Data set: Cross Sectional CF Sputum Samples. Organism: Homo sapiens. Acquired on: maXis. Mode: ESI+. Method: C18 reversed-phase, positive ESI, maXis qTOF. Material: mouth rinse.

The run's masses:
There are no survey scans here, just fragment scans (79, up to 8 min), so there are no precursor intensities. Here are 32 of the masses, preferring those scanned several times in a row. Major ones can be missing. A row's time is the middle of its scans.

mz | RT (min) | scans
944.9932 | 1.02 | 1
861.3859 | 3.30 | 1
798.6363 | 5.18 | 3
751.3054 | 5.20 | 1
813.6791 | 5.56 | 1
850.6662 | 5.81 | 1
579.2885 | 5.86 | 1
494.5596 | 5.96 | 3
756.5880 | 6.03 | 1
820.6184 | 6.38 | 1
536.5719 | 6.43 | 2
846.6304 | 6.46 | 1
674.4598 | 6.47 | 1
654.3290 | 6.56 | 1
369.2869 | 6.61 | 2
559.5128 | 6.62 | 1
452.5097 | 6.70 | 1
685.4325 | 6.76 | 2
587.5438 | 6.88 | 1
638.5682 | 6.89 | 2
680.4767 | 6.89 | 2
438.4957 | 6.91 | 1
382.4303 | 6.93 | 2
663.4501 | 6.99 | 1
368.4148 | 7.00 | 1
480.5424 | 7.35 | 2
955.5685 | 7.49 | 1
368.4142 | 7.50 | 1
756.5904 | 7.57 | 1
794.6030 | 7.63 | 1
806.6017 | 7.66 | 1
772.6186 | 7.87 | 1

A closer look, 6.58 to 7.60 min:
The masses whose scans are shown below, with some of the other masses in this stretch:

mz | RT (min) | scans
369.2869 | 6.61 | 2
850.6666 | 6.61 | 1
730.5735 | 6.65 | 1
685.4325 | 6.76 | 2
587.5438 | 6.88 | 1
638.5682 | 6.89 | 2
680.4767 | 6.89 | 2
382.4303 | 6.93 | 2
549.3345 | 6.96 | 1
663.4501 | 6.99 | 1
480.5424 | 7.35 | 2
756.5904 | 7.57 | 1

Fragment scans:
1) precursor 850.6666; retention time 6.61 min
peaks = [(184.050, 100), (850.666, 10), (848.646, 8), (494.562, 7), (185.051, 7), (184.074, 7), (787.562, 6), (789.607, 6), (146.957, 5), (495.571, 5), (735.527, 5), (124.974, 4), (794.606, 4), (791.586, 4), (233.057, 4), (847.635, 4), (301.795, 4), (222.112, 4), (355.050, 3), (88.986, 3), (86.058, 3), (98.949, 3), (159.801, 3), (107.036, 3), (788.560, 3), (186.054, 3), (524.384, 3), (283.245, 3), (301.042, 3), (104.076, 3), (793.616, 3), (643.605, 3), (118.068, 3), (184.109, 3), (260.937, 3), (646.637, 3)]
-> Tentative composition C50H93NO7P+. The call may need more than this one scan. Estimated probability 0.66.
Peak formulas, by exact mass:
m/z 850.666 precursor
m/z 794.606 C46H85NO7P+ (loss of C4H8)

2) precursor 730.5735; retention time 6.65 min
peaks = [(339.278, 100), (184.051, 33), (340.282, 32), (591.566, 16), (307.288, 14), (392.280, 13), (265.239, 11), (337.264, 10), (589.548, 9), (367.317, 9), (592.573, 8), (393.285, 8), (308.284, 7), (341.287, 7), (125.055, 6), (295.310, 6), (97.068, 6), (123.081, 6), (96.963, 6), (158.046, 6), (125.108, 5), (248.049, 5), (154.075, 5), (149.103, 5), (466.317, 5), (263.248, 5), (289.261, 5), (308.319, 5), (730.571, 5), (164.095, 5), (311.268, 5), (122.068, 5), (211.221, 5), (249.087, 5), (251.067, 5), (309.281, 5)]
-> Tentative composition C41H81NO7P+. Estimated probability 0.75. Likely class: Glycerophospholipids.
Peak formulas, by exact mass:
m/z 730.571 precursor
m/z 392.280 C23H38NO4+
m/z 251.067 C9H16O6P+
m/z 123.081 C8H11O+

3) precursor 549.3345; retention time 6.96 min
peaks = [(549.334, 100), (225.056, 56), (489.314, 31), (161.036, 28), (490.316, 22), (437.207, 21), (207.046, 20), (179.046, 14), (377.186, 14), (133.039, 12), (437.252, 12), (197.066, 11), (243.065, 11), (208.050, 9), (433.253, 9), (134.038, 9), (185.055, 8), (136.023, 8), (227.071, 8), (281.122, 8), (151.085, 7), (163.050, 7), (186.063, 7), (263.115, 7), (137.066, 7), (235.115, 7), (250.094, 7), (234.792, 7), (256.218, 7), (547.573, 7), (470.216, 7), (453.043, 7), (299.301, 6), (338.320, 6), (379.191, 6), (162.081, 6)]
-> Precursor loses C2H4O2 to 489.314.

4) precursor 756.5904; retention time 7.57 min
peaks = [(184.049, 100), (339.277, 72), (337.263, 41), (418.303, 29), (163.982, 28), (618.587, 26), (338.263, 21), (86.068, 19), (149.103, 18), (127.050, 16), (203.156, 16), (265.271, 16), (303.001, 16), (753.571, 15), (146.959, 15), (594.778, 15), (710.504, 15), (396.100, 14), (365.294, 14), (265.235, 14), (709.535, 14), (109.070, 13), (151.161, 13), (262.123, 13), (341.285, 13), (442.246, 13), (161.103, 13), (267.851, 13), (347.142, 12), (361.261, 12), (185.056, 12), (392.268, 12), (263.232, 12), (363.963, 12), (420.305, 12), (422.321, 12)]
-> Tentatively the lipid PE O-38:3 (C43H82NO7P, [M+H]+).

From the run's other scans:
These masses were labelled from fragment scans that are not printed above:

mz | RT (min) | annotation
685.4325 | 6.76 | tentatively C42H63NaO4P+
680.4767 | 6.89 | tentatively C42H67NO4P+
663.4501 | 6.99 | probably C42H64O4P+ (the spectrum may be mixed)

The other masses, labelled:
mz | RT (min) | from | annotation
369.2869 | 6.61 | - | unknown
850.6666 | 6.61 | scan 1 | tentatively C50H93NO7P+
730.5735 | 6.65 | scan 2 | tentatively C41H81NO7P+
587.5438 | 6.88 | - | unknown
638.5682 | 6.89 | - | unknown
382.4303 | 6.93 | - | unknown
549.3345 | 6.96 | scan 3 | unknown
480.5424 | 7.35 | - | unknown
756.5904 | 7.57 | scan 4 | tentatively PE O-38:3, C43H82NO7P [M+H]+